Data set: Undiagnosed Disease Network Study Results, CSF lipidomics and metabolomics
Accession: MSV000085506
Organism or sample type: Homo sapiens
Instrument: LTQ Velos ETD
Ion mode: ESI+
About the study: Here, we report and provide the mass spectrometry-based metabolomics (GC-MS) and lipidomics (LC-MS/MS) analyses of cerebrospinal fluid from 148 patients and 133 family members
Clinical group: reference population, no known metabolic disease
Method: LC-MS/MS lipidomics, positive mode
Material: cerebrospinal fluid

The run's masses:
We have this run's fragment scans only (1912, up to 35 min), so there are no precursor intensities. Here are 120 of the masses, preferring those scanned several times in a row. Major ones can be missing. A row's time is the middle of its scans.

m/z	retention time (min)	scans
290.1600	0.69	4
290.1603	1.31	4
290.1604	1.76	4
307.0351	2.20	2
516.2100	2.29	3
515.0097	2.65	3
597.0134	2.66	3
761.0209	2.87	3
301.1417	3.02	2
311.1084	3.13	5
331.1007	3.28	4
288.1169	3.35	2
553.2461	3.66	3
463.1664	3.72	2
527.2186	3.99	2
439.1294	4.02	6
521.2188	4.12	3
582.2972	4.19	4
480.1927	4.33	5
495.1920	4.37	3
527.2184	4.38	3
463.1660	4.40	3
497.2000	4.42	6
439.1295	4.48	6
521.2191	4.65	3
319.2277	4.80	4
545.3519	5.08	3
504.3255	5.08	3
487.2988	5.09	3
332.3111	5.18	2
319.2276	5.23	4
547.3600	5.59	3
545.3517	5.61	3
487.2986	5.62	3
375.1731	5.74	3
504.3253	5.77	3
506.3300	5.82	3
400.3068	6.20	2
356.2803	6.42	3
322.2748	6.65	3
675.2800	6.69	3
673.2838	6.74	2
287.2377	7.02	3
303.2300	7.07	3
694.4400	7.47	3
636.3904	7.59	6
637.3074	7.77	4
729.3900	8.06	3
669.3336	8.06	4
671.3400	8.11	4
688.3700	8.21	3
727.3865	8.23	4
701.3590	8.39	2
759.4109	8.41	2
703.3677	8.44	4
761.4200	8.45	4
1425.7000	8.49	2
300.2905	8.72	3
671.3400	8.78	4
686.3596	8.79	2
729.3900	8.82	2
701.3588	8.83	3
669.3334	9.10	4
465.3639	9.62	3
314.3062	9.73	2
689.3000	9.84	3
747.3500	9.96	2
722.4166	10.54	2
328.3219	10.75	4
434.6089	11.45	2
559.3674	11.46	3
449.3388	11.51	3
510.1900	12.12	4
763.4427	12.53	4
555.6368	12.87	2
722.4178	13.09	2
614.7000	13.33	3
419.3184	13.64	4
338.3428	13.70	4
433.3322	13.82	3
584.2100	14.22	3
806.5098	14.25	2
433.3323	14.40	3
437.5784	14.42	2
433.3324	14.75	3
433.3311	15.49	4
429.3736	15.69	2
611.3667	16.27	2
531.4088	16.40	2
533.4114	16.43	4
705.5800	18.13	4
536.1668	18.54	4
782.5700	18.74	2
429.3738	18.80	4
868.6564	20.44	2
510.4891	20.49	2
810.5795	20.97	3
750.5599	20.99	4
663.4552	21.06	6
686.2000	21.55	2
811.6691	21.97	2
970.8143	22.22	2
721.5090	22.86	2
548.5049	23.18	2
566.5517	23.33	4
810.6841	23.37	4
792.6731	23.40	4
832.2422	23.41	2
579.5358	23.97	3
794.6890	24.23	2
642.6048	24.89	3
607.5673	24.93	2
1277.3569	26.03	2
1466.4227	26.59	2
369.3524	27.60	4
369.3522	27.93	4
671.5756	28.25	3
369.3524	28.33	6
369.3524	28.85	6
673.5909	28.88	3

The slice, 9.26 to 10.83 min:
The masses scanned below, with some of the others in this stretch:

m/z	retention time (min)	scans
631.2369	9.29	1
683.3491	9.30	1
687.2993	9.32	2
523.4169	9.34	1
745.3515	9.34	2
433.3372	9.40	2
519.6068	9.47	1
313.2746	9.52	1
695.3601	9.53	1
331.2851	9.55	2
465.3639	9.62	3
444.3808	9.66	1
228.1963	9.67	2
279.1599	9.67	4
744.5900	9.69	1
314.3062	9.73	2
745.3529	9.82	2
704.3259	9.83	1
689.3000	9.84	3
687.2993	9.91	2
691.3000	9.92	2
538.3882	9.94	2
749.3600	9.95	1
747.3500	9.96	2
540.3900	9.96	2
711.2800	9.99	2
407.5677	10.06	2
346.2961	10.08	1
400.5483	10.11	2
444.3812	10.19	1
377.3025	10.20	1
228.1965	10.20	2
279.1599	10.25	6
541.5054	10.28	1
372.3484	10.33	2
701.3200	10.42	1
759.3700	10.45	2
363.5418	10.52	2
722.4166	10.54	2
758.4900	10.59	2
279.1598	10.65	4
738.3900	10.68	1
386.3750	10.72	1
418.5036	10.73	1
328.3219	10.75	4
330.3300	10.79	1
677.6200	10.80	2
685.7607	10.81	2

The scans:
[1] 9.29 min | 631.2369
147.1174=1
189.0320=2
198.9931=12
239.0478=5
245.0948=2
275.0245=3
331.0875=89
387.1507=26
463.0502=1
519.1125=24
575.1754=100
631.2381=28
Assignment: Losses from the precursor: C4H8 to 575.1754. Formula candidates: C36H41O6P2+ 0.15.

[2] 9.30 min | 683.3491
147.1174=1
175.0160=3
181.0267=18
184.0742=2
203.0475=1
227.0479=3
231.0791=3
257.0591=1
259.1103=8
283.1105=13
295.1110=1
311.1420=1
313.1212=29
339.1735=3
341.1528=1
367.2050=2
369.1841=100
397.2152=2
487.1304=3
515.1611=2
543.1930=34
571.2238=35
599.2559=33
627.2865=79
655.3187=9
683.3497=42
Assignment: Best ion formula, uncertain: C35H57O9P2+. Another ion of the same compound would help confirm this. (p = 0.66).
Assigned peaks: 181.0267 C5H10O5P+; 259.1103 C12H20O4P+; 283.1105 C14H20O4P+; 313.1212 C15H22O5P+; 543.1930 C25H37O9P2+; 571.2238 C27H41O9P2+; 599.2559 C29H45O9P2+; 627.2865 C31H49O9P2+; 655.3187 C33H53O9P2+; 683.3497 C35H57O9P2+ precursor

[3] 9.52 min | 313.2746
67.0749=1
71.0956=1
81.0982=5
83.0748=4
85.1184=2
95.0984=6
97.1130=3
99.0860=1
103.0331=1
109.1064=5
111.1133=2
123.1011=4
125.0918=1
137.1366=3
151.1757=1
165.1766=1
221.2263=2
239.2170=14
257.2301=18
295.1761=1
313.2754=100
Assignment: Best ion formula, uncertain: C19H37O3+. This scan alone may not settle the call.

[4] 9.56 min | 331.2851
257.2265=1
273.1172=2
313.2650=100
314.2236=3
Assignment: Best ion formula, uncertain: C19H39O4+. This scan alone may not settle the call. Some main peaks are unassigned, so the spectrum may be mixed.

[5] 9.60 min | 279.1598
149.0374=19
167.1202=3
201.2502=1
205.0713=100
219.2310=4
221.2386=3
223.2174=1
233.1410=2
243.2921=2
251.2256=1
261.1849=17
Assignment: Composition C16H23O4+; not identified further. This scan alone may not settle the call. Some main peaks are unassigned, so the spectrum may be mixed.

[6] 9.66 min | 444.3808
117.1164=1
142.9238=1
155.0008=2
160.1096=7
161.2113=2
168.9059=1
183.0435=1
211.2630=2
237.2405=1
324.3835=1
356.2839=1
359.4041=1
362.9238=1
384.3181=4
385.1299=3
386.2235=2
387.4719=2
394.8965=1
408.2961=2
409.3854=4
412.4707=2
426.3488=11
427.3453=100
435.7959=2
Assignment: Best ion formula, uncertain: C24H50N3O4+. This scan alone may not settle the call. Some main peaks are unassigned, so the spectrum may be mixed.

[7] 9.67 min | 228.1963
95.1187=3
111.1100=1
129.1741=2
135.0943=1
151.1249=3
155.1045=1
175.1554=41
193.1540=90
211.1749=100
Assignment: Composition C13H26NO2+; not identified further. This scan alone may not settle the call. Some main peaks are unassigned, so the spectrum may be mixed.

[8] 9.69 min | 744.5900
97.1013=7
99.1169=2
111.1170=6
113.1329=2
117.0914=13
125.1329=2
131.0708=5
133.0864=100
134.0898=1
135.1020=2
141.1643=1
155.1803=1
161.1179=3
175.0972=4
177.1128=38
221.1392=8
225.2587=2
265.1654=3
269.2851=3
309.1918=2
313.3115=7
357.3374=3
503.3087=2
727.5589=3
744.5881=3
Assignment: Tentatively CCCCCCCCCCCCCCCCOCCOCCOCCOCCOCCOCCOCCOCCOCCOCCOCCO or a related isomer (C38H78O12, [M+NH4]+). (p = 0.64).
Assigned peaks: 97.1013 C7H13+; 111.1170 C8H15+; 117.0914 C6H13O2+; 131.0708 C6H11O3+; 133.0864 C6H13O3+; 175.0972 C8H15O4+; 177.1128 C8H17O4+; 221.1392 C10H21O5+; 313.3115 C20H41O2+; 744.5881 C38H82NO12+ precursor

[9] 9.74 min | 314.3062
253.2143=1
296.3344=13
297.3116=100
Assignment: Composition C19H40NO2+; not identified further. Some main peaks are unassigned, so the spectrum may be mixed.

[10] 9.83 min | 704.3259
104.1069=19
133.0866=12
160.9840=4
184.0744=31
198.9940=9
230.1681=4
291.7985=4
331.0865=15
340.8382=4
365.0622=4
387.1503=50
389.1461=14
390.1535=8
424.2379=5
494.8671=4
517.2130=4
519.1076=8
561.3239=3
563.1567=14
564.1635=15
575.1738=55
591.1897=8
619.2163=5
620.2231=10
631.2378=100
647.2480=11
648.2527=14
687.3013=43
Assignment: Losses from the precursor: NH3 to 687.3013. By mass alone: 133.0866 C6H13O3+, 104.1069 C5H14NO+.

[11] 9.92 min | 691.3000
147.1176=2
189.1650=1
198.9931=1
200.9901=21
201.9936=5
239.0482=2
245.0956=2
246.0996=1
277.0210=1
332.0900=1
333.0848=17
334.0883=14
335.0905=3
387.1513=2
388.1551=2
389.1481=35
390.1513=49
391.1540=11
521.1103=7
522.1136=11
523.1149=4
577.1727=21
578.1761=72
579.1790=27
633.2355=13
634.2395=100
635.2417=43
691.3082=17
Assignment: Formula candidates: C37H47N4O5S2+ 0.20.

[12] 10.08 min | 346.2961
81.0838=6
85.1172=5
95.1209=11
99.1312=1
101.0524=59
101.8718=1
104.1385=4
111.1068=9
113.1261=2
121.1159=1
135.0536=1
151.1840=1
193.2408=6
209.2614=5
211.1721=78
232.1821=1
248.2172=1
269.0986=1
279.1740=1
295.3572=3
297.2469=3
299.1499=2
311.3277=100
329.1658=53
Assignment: Best ion formula, uncertain: C19H40NO4+. This scan alone may not settle the call. Some main peaks are unassigned, so the spectrum may be mixed.

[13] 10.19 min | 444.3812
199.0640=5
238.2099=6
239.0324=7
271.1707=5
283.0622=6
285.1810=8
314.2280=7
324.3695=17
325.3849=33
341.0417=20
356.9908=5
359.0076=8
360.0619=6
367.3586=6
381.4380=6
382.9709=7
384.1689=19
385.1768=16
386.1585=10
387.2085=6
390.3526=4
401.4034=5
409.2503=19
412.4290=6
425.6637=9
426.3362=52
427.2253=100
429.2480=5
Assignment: Reads as siloxane background ion. This scan alone may not settle the call. (p = 0.93)

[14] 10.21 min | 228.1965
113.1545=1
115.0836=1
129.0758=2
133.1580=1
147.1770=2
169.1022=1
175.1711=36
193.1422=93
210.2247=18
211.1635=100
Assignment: Best ion formula, uncertain: C13H26NO2+. This scan alone may not settle the call. Some main peaks are unassigned, so the spectrum may be mixed.

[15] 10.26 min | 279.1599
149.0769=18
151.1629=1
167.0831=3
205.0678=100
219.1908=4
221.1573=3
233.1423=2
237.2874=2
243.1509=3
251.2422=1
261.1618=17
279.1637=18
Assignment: Composition C16H23O4+; not identified further. This scan alone may not settle the call. Some main peaks are unassigned, so the spectrum may be mixed.

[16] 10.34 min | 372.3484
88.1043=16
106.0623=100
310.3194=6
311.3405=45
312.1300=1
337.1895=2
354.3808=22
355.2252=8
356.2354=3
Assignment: Composition C22H46NO3+; not identified further. This scan alone may not settle the call. (p = 0.98)

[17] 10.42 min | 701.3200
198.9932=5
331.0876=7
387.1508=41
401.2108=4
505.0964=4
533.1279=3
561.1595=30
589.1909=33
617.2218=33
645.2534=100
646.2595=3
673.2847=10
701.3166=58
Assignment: Formula candidates: C37H49O13+ 0.32.

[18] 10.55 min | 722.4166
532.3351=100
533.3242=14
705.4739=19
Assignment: [M+Na]+ of C42H57N3O6; best candidate, uncertain: Antioxidant TH-1790, Cc1cc(C(C)(C)C)c(O)c(C)c1Cn1c(=O)n(Cc2c(C)cc(C(C)(C)C)c(O)c2C)c(=O)n(Cc2c(C)cc(C(C)(C)C)c(O)c2C)c1=O. This scan alone may not settle the call. (p = 0.53).
Possible structures for C42H57N3O6 [M+Na]+ (probability): Antioxidant TH-1790, Cc1cc(C(C)(C)C)c(O)c(C)c1Cn1c(=O)n(Cc2c(C)cc(C(C)(C)C)c(O)c2C)c(=O)n(Cc2c(C)cc(C(C)(C)C)c(O)c2C)c1=O 0.53; CCc1cc(Cn2c(=O)n(Cc3cc(CC)c(O)c(C(C)(C)C)c3)c(=O)n(Cc3cc(CC)c(O)c(C(C)(C)C)c3)c2=O)cc(C(C)(C)C)c1O 0.03; CC(C)c1cc(Cn2c(=O)n(Cc3cc(C(C)C)c(O)c(C(C)C)c3)c(=O)n(Cc3cc(C(C)C)c(O)c(C(C)C)c3)c2=O)cc(C(C)C)c1O 0.03; none of these 0.41
Assigned peaks: 533.3242 C32H46NaO5+

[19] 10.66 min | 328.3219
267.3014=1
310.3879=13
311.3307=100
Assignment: Composition C20H42NO2+; not identified further. Some main peaks are unassigned, so the spectrum may be mixed.

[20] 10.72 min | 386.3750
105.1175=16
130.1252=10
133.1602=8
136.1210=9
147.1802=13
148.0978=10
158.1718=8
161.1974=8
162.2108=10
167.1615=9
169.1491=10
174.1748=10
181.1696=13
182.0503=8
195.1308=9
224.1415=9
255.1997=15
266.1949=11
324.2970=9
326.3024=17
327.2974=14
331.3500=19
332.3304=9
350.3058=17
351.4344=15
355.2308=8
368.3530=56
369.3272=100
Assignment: By mass alone: 148.0978 C6H14NO3+.

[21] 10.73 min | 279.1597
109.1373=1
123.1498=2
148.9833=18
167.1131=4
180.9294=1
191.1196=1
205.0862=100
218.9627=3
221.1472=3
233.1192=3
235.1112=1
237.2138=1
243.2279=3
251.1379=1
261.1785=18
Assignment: Ion C16H23O4+, likely [M+H]+ of C16H22O4; structure open. (p = 0.70).
Assigned peaks: 205.0862 C12H13O3+

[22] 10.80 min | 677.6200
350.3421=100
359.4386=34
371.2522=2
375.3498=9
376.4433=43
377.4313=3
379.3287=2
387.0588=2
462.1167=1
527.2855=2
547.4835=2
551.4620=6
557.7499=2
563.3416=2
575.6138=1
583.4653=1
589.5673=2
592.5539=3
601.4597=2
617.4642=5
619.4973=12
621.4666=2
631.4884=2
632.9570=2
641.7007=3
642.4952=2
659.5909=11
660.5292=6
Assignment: Best ion formula, uncertain: C40H82N2NaO4+. Another ion of the same compound would help confirm this.

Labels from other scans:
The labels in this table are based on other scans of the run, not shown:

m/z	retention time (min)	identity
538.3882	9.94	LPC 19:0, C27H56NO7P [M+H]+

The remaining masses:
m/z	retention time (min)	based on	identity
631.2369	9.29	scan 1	unknown
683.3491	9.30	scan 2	tentatively C35H57O9P2+
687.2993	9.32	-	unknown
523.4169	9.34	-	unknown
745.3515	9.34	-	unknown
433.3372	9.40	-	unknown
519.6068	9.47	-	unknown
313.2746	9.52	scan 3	tentatively C19H37O3+
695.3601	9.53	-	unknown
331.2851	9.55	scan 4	tentatively C19H39O4+ (the spectrum may be mixed)
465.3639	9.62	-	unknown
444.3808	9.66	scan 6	tentatively C24H50N3O4+ (the spectrum may be mixed)
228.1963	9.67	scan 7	probably C13H26NO2+ (the spectrum may be mixed)
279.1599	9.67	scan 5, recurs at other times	probably C16H23O4+ (the spectrum may be mixed) (perhaps background, or a peak's tail)
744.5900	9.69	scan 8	tentatively CCCCCCCCCCCCCCCCOCCOCCOCCOCCOCCOCCOCCOCCOCCOCCOCCO or an isomer, C38H78O12 [M+NH4]+, usually a lab contaminant
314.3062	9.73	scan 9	probably C19H40NO2+ (the spectrum may be mixed)
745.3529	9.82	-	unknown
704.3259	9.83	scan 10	unknown
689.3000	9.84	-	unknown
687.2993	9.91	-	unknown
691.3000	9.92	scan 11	unknown
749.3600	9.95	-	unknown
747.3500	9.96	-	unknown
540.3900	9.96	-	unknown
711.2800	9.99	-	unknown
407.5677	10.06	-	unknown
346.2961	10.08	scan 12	tentatively C19H40NO4+ (the spectrum may be mixed)
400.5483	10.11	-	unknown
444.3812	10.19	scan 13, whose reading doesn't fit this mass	unknown
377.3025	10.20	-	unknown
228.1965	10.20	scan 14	tentatively C13H26NO2+ (the spectrum may be mixed)
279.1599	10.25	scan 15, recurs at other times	probably C16H23O4+ (the spectrum may be mixed) (perhaps background, or a peak's tail)
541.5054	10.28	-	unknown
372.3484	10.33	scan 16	probably C22H46NO3+
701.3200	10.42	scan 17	unknown
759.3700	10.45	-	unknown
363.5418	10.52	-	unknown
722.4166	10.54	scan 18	tentatively Antioxidant TH-1790, C42H57N3O6 [M+Na]+, usually a lab contaminant
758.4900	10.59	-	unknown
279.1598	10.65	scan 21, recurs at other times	probably C16H22O4 [M+H]+ (perhaps background, or a peak's tail)
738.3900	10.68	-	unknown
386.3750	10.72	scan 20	unknown
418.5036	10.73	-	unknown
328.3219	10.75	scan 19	probably C20H42NO2+ (the spectrum may be mixed)
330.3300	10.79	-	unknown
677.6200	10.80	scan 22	tentatively C40H82N2NaO4+
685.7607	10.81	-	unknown